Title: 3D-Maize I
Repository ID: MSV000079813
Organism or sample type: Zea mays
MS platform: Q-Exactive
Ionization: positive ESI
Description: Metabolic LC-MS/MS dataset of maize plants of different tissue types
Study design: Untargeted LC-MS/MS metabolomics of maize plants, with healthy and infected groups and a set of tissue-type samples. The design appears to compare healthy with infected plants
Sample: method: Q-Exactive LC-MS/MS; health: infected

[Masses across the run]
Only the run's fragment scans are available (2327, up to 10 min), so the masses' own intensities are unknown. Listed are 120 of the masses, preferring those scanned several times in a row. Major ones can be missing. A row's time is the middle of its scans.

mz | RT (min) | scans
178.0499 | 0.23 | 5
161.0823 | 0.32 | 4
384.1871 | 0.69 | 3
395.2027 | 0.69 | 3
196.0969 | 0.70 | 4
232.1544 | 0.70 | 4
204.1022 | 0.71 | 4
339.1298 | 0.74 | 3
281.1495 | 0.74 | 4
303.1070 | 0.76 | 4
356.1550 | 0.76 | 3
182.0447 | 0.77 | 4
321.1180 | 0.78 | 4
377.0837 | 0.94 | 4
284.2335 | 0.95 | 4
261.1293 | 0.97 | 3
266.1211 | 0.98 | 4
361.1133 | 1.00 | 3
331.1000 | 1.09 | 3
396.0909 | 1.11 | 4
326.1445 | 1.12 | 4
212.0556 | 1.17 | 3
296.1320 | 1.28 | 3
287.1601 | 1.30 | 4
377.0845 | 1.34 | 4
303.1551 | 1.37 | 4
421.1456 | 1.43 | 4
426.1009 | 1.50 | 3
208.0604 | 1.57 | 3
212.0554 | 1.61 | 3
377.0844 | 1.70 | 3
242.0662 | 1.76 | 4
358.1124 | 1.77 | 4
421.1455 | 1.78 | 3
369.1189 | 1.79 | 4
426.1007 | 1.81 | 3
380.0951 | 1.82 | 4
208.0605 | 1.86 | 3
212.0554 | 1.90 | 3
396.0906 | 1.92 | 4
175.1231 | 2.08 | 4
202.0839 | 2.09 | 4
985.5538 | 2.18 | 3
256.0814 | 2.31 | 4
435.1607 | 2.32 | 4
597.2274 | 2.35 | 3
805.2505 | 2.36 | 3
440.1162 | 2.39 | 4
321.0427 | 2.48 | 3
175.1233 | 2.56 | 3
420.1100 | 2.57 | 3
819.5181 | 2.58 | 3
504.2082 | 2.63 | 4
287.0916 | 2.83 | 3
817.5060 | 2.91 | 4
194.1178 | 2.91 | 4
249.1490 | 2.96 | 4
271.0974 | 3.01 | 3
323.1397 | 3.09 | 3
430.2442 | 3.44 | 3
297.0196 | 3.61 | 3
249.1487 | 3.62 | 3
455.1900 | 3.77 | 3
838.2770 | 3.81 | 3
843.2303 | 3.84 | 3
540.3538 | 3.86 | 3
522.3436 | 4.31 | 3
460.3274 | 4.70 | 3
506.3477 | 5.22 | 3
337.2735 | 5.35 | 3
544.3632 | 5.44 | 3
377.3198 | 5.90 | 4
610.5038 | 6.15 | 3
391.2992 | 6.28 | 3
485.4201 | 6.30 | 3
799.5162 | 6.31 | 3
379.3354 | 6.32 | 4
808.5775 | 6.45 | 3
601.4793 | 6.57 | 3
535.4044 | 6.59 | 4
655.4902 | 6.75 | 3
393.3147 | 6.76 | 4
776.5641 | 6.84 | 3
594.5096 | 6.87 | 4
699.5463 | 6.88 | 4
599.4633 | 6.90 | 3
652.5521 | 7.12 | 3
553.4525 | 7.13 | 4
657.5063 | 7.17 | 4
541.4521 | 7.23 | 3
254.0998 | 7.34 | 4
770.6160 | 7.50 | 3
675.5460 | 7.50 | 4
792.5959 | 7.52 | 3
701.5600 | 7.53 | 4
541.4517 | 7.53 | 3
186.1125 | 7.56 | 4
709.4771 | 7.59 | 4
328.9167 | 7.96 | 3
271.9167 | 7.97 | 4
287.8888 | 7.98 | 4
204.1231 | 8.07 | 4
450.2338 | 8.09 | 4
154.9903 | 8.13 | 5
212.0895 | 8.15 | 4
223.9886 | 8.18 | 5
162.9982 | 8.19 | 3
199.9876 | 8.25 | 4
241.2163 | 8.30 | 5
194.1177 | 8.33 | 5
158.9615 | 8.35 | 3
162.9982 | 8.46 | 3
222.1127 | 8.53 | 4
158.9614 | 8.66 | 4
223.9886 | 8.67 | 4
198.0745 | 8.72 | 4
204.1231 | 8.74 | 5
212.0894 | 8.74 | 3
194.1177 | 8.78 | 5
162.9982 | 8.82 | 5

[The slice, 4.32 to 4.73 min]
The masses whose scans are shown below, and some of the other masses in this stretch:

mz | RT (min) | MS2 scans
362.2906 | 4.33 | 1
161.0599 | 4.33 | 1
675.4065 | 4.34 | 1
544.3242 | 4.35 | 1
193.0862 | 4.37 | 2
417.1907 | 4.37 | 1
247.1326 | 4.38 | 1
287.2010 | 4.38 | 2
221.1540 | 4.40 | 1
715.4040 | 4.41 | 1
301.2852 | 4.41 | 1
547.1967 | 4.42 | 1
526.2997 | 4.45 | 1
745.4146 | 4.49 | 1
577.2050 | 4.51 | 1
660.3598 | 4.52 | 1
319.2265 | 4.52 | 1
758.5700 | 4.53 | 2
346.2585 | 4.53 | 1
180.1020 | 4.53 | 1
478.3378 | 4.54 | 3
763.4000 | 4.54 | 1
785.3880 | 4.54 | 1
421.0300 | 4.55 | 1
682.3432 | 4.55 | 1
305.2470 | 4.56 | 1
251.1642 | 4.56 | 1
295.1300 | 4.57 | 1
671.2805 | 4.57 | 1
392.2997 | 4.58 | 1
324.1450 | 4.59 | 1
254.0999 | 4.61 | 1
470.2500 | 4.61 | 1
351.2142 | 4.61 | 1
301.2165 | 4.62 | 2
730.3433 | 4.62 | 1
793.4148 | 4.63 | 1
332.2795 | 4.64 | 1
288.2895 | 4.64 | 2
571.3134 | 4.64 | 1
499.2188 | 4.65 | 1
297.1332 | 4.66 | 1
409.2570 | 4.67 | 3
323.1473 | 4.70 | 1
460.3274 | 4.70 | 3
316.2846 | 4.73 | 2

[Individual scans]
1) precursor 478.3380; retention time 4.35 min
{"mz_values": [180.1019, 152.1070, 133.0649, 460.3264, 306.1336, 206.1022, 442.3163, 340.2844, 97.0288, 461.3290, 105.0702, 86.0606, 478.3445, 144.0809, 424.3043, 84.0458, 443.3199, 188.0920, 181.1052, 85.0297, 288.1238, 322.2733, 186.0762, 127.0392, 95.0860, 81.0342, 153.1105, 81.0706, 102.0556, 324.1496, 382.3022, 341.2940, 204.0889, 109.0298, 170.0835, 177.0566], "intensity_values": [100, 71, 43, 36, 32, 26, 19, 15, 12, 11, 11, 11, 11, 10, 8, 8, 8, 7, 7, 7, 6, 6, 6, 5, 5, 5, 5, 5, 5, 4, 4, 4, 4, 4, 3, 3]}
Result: Best ion formula, uncertain: C24H48NO8+.
Peaks: 81.0342 C5H5O+; 81.0706 C6H9+; 86.0606 C4H8NO+; 95.0860 C7H11+; 97.0288 C5H5O2+; 102.0556 C4H8NO2+; 105.0702 C8H9+; 127.0392 C6H7O3+; 133.0649 C9H9O+; 144.0809 C10H10N+; 152.1070 C9H14NO+; 180.1019 C10H14NO2+; 186.0762 C8H12NO4+; 188.0920 C8H14NO4+; 206.1022 C8H16NO5+; 340.2844 C20H38NO3+; 442.3163 C24H44NO6+ loss of 2 H2O; 460.3264 C24H46NO7+ loss of H2O

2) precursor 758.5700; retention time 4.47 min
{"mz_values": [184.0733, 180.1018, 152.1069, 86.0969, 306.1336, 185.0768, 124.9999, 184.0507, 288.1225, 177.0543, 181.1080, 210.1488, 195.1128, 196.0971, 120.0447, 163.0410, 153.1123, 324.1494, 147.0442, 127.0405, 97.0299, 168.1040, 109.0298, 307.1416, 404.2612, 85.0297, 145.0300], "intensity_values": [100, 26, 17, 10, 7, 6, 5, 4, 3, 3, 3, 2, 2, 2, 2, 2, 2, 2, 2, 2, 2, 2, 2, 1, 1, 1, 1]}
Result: Level 3: PC 34:2 | C42H80NO8P | [M+H]+. Sum composition; the individual chains are not resolved.
Peaks: 86.0969 C5H12N+; 124.9999 C2H6O4P+; 152.1069 C9H14NO+; 180.1018 C10H14NO2+; 184.0733 C5H15NO4P+; 306.1336 C16H20NO5+

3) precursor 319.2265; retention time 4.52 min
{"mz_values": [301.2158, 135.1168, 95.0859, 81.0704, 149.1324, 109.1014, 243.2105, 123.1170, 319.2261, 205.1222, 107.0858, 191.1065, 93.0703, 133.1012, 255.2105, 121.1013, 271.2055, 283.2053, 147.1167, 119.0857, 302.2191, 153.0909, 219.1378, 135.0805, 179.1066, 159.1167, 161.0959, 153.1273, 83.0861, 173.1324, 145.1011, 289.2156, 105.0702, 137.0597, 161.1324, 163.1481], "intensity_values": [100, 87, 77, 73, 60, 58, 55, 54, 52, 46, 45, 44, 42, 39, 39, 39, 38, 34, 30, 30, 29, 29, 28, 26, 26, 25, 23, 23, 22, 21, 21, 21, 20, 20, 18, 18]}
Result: The ion is C20H31O3+.
Peaks: 81.0704 C6H9+; 83.0861 C6H11+; 93.0703 C7H9+; 95.0859 C7H11+; 105.0702 C8H9+; 107.0858 C8H11+; 109.1014 C8H13+; 119.0857 C9H11+; 121.1013 C9H13+; 123.1170 C9H15+; 133.1012 C10H13+; 135.0805 C9H11O+; 135.1168 C10H15+; 137.0597 C8H9O2+; 145.1011 C11H13+; 147.1167 C11H15+; 149.1324 C11H17+; 153.0909 C9H13O2+; 153.1273 C10H17O+; 159.1167 C12H15+; 161.0959 C11H13O+; 161.1324 C12H17+; 163.1481 C12H19+; 173.1324 C13H17+; 179.1066 C11H15O2+; 191.1065 C12H15O2+; 205.1222 C13H17O2+; 219.1378 C14H19O2+; 243.2105 C18H27+ loss of C2H4O3; 255.2105 C19H27+ loss of CH2O2 + H2O; 271.2055 C19H27O+ loss of CH4O2; 283.2053 C20H27O+ loss of 2 H2O; 289.2156 C19H29O2+ loss of CH2O; 301.2158 C20H29O2+ loss of H2O; 319.2261 C20H31O3+ precursor

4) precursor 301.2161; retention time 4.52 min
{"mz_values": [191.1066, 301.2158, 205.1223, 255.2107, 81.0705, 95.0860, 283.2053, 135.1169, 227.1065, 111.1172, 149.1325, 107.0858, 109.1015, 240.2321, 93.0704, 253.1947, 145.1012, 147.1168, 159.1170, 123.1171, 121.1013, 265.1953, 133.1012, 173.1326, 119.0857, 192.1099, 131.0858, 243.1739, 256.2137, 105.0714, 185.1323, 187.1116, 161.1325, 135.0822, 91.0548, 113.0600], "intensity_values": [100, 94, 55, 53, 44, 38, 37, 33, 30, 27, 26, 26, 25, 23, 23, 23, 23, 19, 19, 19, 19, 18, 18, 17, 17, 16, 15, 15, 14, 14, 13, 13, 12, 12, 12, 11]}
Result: The ion is C20H29O2+.
Peaks: 81.0705 C6H9+; 91.0548 C7H7+; 93.0704 C7H9+; 95.0860 C7H11+; 107.0858 C8H11+; 109.1015 C8H13+; 111.1172 C8H15+; 113.0600 C6H9O2+; 119.0857 C9H11+; 121.1013 C9H13+; 123.1171 C9H15+; 131.0858 C10H11+; 133.1012 C10H13+; 135.1169 C10H15+; 145.1012 C11H13+; 147.1168 C11H15+; 149.1325 C11H17+; 159.1170 C12H15+; 161.1325 C12H17+; 173.1326 C13H17+; 185.1323 C14H17+; 187.1116 C13H15O+; 191.1066 C12H15O2+; 205.1223 C13H17O2+ loss of C7H12; 243.1739 C17H23O+ loss of C3H6O; 253.1947 C19H25+ loss of CH4O2; 255.2107 C19H27+ loss of CH2O2; 265.1953 C20H25+ loss of 2 H2O; 283.2053 C20H27O+ loss of H2O; 301.2158 C20H29O2+ precursor

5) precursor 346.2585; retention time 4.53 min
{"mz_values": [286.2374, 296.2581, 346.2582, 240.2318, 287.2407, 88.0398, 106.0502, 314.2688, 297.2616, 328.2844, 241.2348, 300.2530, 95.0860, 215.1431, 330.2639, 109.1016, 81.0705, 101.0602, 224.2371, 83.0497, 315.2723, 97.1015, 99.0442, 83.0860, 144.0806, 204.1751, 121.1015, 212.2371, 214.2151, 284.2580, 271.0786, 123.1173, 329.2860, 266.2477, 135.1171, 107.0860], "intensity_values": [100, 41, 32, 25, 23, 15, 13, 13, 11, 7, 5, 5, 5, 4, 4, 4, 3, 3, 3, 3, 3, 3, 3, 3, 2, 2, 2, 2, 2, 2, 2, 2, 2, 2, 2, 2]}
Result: C18H36NO5+; most likely C18H35NO5 as [M+H]+. No structure assigned.
Peaks: 88.0398 C3H6NO2+; 95.0860 C7H11+; 106.0502 C3H8NO3+; 215.1431 C15H19O+; 240.2318 C15H30NO+; 286.2374 C16H32NO3+ loss of C2H4O2; 300.2530 C17H34NO3+ loss of CH2O2; 346.2582 C18H36NO5+ precursor

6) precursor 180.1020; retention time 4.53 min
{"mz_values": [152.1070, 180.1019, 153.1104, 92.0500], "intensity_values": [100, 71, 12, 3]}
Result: fusaric acid, CCCCc1ccc(C(=O)O)nc1 or a close isomer (C10H13NO2, [M+H]+).
Peaks: 152.1070 C9H14NO+ loss of CO; 180.1019 C10H14NO2+ precursor
Structure candidates for C10H13NO2 [M+H]+, most likely first: fusaric acid, CCCCc1ccc(C(=O)O)nc1, p=0.28; none of these, p=0.72

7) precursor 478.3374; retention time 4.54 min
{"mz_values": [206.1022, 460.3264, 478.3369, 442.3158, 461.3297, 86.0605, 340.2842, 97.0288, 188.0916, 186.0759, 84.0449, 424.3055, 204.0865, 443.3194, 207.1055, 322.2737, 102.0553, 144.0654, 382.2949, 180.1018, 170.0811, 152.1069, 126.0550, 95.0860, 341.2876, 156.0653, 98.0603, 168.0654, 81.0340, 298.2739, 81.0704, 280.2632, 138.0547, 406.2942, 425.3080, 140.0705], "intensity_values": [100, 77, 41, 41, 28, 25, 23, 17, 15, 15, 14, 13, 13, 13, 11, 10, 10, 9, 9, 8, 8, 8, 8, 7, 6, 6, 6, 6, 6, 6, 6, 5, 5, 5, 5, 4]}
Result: C24H48NO8+; most likely C24H47NO8 as [M+H]+. No structure assigned.
Peaks: 81.0340 C5H5O+; 81.0704 C6H9+; 84.0449 C4H6NO+; 86.0605 C4H8NO+; 95.0860 C7H11+; 97.0288 C5H5O2+; 98.0603 C5H8NO+; 102.0553 C4H8NO2+; 126.0550 C6H8NO2+; 138.0547 C7H8NO2+; 140.0705 C7H10NO2+; 144.0654 C6H10NO3+; 152.1069 C9H14NO+; 156.0653 C7H10NO3+; 168.0654 C8H10NO3+; 170.0811 C8H12NO3+; 180.1018 C10H14NO2+; 186.0759 C8H12NO4+; 188.0916 C8H14NO4+; 204.0865 C8H14NO5+; 206.1022 C8H16NO5+; 280.2632 C18H34NO+; 298.2739 C18H36NO2+; 340.2842 C20H38NO3+; 382.2949 C22H40NO4+; 424.3055 C24H42NO5+ loss of 3 H2O; 442.3158 C24H44NO6+ loss of 2 H2O; 460.3264 C24H46NO7+ loss of H2O; 478.3369 C24H48NO8+ precursor

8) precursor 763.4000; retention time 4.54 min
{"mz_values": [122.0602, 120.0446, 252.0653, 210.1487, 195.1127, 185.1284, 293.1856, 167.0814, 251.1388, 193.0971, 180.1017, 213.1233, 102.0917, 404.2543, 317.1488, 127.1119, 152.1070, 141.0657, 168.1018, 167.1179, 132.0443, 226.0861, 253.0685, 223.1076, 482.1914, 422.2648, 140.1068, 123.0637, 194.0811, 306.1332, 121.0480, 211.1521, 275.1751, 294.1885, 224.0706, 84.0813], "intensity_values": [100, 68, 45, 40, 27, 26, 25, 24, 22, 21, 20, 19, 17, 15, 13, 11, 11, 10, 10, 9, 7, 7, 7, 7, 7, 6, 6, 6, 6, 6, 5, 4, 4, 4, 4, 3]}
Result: Fragments with one fitting formula: 141.0657 C6H9N2O2+, 127.1119 C8H15O+, 122.0602 C7H8NO+, 102.0917 C5H12NO+.

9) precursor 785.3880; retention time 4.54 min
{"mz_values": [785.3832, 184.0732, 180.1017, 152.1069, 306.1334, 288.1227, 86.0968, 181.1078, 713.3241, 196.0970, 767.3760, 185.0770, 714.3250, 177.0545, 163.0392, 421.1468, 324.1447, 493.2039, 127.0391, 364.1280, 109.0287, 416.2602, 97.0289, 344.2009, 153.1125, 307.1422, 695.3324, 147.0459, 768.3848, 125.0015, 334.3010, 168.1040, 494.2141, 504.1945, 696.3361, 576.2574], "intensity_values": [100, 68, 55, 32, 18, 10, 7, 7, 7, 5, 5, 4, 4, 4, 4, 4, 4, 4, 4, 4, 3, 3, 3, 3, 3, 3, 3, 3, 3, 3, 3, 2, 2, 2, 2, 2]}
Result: Fragments with one fitting formula: 127.0391 C6H7O3+, 109.0287 C6H5O2+, 86.0968 C5H12N+.

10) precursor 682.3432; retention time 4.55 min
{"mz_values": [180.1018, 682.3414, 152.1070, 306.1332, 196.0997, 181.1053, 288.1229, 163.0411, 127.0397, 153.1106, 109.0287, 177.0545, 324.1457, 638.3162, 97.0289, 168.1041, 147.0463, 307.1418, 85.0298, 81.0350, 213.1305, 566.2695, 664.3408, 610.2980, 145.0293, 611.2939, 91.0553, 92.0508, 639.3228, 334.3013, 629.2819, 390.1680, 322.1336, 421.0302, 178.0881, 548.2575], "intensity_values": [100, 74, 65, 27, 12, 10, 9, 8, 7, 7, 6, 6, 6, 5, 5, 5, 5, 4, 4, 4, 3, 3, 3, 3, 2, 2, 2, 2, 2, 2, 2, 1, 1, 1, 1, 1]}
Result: Fragments with one fitting formula: 127.0397 C6H7O3+, 109.0287 C6H5O2+, 97.0289 C5H5O2+.

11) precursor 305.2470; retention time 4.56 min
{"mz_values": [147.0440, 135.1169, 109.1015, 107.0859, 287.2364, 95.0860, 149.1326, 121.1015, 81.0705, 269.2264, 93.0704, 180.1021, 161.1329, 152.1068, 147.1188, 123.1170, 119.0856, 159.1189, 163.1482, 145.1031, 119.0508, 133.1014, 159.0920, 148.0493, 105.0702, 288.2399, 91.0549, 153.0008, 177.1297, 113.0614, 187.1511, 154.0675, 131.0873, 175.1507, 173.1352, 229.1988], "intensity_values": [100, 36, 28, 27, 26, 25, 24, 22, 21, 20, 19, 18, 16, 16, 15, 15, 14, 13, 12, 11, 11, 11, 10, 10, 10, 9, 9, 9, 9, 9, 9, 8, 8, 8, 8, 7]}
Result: The ion is C20H33O2+.
Peaks: 81.0705 C6H9+; 91.0549 C7H7+; 93.0704 C7H9+; 95.0860 C7H11+; 105.0702 C8H9+; 107.0859 C8H11+; 109.1015 C8H13+; 119.0856 C9H11+; 121.1015 C9H13+; 123.1170 C9H15+; 133.1014 C10H13+; 135.1169 C10H15+; 149.1326 C11H17+; 161.1329 C12H17+; 163.1482 C12H19+; 269.2264 C20H29+ loss of 2 H2O; 287.2364 C20H31O+ loss of H2O

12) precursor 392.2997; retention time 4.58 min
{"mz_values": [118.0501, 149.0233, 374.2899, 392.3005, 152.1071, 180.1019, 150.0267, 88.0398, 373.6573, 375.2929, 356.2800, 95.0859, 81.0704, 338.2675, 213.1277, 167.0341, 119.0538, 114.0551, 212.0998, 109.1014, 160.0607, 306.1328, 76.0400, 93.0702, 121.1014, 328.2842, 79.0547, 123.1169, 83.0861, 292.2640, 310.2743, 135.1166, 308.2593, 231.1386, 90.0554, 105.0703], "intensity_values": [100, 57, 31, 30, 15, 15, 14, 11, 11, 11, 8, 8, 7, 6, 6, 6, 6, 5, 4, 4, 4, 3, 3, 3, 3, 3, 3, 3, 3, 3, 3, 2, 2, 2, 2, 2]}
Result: Losses from the precursor: H2O to 374.2899. Fragments with one fitting formula: 118.0501 C4H8NO3+, 95.0859 C7H11+, 88.0398 C3H6NO2+, 81.0704 C6H9+.

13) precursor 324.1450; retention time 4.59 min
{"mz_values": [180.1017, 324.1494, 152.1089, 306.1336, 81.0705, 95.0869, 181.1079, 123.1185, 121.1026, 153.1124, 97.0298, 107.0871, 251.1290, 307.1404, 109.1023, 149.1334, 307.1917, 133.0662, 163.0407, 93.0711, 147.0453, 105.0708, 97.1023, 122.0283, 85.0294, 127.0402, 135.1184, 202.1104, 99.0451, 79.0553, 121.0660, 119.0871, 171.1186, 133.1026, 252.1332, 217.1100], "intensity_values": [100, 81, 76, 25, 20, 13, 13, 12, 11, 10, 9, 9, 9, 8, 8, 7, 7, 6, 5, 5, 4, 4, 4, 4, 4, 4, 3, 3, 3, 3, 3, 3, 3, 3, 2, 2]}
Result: Fragments with one fitting formula: 149.1334 C11H17+, 81.0705 C6H9+.

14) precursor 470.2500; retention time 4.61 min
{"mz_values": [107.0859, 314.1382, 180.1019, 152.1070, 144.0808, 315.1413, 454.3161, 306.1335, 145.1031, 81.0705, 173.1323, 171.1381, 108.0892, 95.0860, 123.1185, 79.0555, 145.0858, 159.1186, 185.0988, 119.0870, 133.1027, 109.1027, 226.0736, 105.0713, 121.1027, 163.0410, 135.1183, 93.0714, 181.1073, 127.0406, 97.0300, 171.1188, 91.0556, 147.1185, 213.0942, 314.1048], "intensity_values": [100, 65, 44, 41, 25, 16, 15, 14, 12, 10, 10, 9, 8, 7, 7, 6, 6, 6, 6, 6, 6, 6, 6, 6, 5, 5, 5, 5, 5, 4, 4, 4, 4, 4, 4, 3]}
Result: Fragments with one fitting formula: 173.1323 C13H17+, 144.0808 C10H10N+, 107.0859 C8H11+, 95.0860 C7H11+, 81.0705 C6H9+.

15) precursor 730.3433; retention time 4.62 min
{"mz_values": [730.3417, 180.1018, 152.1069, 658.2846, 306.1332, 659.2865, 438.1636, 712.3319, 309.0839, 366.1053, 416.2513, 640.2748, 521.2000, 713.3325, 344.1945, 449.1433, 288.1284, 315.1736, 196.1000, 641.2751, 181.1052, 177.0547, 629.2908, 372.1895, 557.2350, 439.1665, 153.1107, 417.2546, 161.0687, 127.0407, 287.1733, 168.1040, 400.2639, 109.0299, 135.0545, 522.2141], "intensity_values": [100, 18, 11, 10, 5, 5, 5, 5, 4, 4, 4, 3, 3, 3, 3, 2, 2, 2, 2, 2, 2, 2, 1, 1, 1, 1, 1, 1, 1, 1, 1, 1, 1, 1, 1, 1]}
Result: C40H49FN5O5S+ fits the precursor's mass; [M+H]+ of C40H48FN5O5S. Structure not assigned.
Peaks: 109.0299 C3H6FO3+; 127.0407 C3H8FO4+; 152.1069 C9H14NO+; 168.1040 C6H15FNO3+; 177.0547 C10H9O3+; 180.1018 C10H14NO2+; 344.1945 C14H26N5O5+; 640.2748 C36H39FN5O3S+ loss of C4H10O2; 658.2846 C36H41FN5O4S+ loss of C4H8O; 712.3319 C40H47FN5O4S+ loss of H2O; 730.3417 C40H49FN5O5S+ precursor

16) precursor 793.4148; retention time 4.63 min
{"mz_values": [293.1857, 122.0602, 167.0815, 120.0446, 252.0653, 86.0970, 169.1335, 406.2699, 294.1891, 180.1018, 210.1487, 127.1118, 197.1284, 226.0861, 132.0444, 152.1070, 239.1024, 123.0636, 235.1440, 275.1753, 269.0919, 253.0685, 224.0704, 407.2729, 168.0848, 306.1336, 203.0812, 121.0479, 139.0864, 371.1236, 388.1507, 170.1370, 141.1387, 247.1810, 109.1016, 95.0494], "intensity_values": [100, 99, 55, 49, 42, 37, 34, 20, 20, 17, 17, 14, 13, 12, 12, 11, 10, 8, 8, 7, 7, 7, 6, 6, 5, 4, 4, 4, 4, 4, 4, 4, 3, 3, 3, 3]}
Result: [M+H]+ of C41H56N6O10; a weak lead is Haereoplantin C, CC=C(NC(=O)CCCCCCC)C(=O)NC(=CC)C(=O)NC(CC(C)C)C(=O)NC(C(=O)Nc1ccc(C(=O)NC(C(=O)O)C(C)O)cc1)c1ccc(O)cc1 or something close to it. Likely class: Carboxylic acids and derivatives.
Peaks: 86.0970 C5H12N+; 120.0446 C7H6NO+; 122.0602 C7H8NO+; 127.1118 C8H15O+; 132.0444 C8H6NO+; 152.1070 C9H14NO+; 167.0815 C8H11N2O2+; 169.1335 C9H17N2O+; 180.1018 C10H14NO2+; 197.1284 C10H17N2O2+; 210.1487 C12H20NO2+; 224.0704 C14H10NO2+; 226.0861 C14H12NO2+; 235.1440 C13H19N2O2+; 239.1024 C11H15N2O4+; 252.0653 C15H10NO3+; 269.0919 C15H13N2O3+; 275.1753 C16H23N2O2+; 306.1336 C16H20NO5+; 406.2699 C22H36N3O4+
Structure candidates for C41H56N6O10 [M+H]+, most likely first: Haereoplantin C, CC=C(NC(=O)CCCCCCC)C(=O)NC(=CC)C(=O)NC(CC(C)C)C(=O)NC(C(=O)Nc1ccc(C(=O)NC(C(=O)O)C(C)O)cc1)c1ccc(O)cc1, p=0.40; none of these, p=0.60

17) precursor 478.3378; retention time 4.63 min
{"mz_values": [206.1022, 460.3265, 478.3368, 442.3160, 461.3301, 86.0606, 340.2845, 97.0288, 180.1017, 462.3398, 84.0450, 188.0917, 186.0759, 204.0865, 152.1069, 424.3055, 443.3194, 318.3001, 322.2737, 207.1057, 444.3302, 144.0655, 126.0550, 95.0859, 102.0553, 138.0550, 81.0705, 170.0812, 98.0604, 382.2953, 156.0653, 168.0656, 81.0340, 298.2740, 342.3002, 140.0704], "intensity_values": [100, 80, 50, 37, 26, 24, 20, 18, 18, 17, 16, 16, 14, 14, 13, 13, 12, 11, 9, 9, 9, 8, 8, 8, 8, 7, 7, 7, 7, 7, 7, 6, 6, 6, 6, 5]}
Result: C24H48NO8+; most likely C24H47NO8 as [M+H]+. No structure assigned.
Peaks: 81.0340 C5H5O+; 81.0705 C6H9+; 84.0450 C4H6NO+; 86.0606 C4H8NO+; 95.0859 C7H11+; 97.0288 C5H5O2+; 98.0604 C5H8NO+; 102.0553 C4H8NO2+; 126.0550 C6H8NO2+; 138.0550 C7H8NO2+; 140.0704 C7H10NO2+; 144.0655 C6H10NO3+; 152.1069 C9H14NO+; 156.0653 C7H10NO3+; 168.0656 C8H10NO3+; 170.0812 C8H12NO3+; 180.1017 C10H14NO2+; 186.0759 C8H12NO4+; 188.0917 C8H14NO4+; 204.0865 C8H14NO5+; 206.1022 C8H16NO5+; 298.2740 C18H36NO2+; 318.3001 C18H40NO3+; 340.2845 C20H38NO3+; 342.3002 C20H40NO3+; 382.2953 C22H40NO4+; 424.3055 C24H42NO5+ loss of 3 H2O; 442.3160 C24H44NO6+ loss of 2 H2O; 460.3265 C24H46NO7+ loss of H2O; 478.3368 C24H48NO8+ precursor

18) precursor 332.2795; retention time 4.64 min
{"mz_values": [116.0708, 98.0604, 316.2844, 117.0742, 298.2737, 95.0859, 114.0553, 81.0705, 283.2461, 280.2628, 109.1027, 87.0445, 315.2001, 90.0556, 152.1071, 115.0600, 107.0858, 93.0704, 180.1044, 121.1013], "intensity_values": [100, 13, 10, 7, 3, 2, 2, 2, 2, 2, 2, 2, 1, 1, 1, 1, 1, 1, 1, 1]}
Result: The ion is C18H38NO4+.
Peaks: 98.0604 C5H8NO+; 116.0708 C5H10NO2+

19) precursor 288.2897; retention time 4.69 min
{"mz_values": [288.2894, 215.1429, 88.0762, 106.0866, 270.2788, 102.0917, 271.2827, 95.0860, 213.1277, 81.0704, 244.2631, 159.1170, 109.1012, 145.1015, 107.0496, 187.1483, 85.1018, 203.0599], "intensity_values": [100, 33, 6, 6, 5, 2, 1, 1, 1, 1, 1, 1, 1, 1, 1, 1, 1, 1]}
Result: The ion is C17H38NO2+.

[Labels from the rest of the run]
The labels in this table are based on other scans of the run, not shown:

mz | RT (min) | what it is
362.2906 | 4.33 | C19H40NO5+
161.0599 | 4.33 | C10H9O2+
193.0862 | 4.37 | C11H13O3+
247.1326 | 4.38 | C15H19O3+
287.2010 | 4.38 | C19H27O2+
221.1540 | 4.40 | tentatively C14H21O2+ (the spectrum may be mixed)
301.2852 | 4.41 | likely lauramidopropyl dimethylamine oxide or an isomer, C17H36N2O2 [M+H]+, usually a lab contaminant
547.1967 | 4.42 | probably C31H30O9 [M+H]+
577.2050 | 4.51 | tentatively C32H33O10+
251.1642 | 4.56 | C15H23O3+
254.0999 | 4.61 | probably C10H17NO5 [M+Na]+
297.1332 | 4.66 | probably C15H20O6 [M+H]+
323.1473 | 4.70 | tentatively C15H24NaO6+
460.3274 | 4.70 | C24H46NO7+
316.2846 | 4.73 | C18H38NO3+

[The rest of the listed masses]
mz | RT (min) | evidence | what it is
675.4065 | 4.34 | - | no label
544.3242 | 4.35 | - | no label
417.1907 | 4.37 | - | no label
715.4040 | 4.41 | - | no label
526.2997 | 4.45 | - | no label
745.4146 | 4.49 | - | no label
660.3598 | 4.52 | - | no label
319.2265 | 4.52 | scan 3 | C20H31O3+
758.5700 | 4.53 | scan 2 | PC 34:2, C42H80NO8P [M+H]+
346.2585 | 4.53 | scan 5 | probably C18H35NO5 [M+H]+
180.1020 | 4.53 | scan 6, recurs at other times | fusaric acid or an isomer, C10H13NO2 [M+H]+ (perhaps background, or a peak's tail)
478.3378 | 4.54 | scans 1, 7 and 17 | probably C24H47NO8 [M+H]+
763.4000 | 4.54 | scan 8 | no label
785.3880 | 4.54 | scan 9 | no label
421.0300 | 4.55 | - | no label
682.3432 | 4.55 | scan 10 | no label
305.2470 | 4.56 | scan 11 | C20H33O2+
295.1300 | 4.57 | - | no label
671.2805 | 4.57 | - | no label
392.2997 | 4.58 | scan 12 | no label
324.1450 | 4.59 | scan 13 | no label
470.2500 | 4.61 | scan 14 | no label
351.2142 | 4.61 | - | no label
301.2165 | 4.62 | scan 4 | C20H29O2+
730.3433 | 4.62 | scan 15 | probably C40H48FN5O5S [M+H]+
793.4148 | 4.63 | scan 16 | tentatively Haereoplantin C or an isomer, C41H56N6O10 [M+H]+
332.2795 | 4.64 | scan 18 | C18H38NO4+
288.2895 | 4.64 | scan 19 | probably C17H38NO2+
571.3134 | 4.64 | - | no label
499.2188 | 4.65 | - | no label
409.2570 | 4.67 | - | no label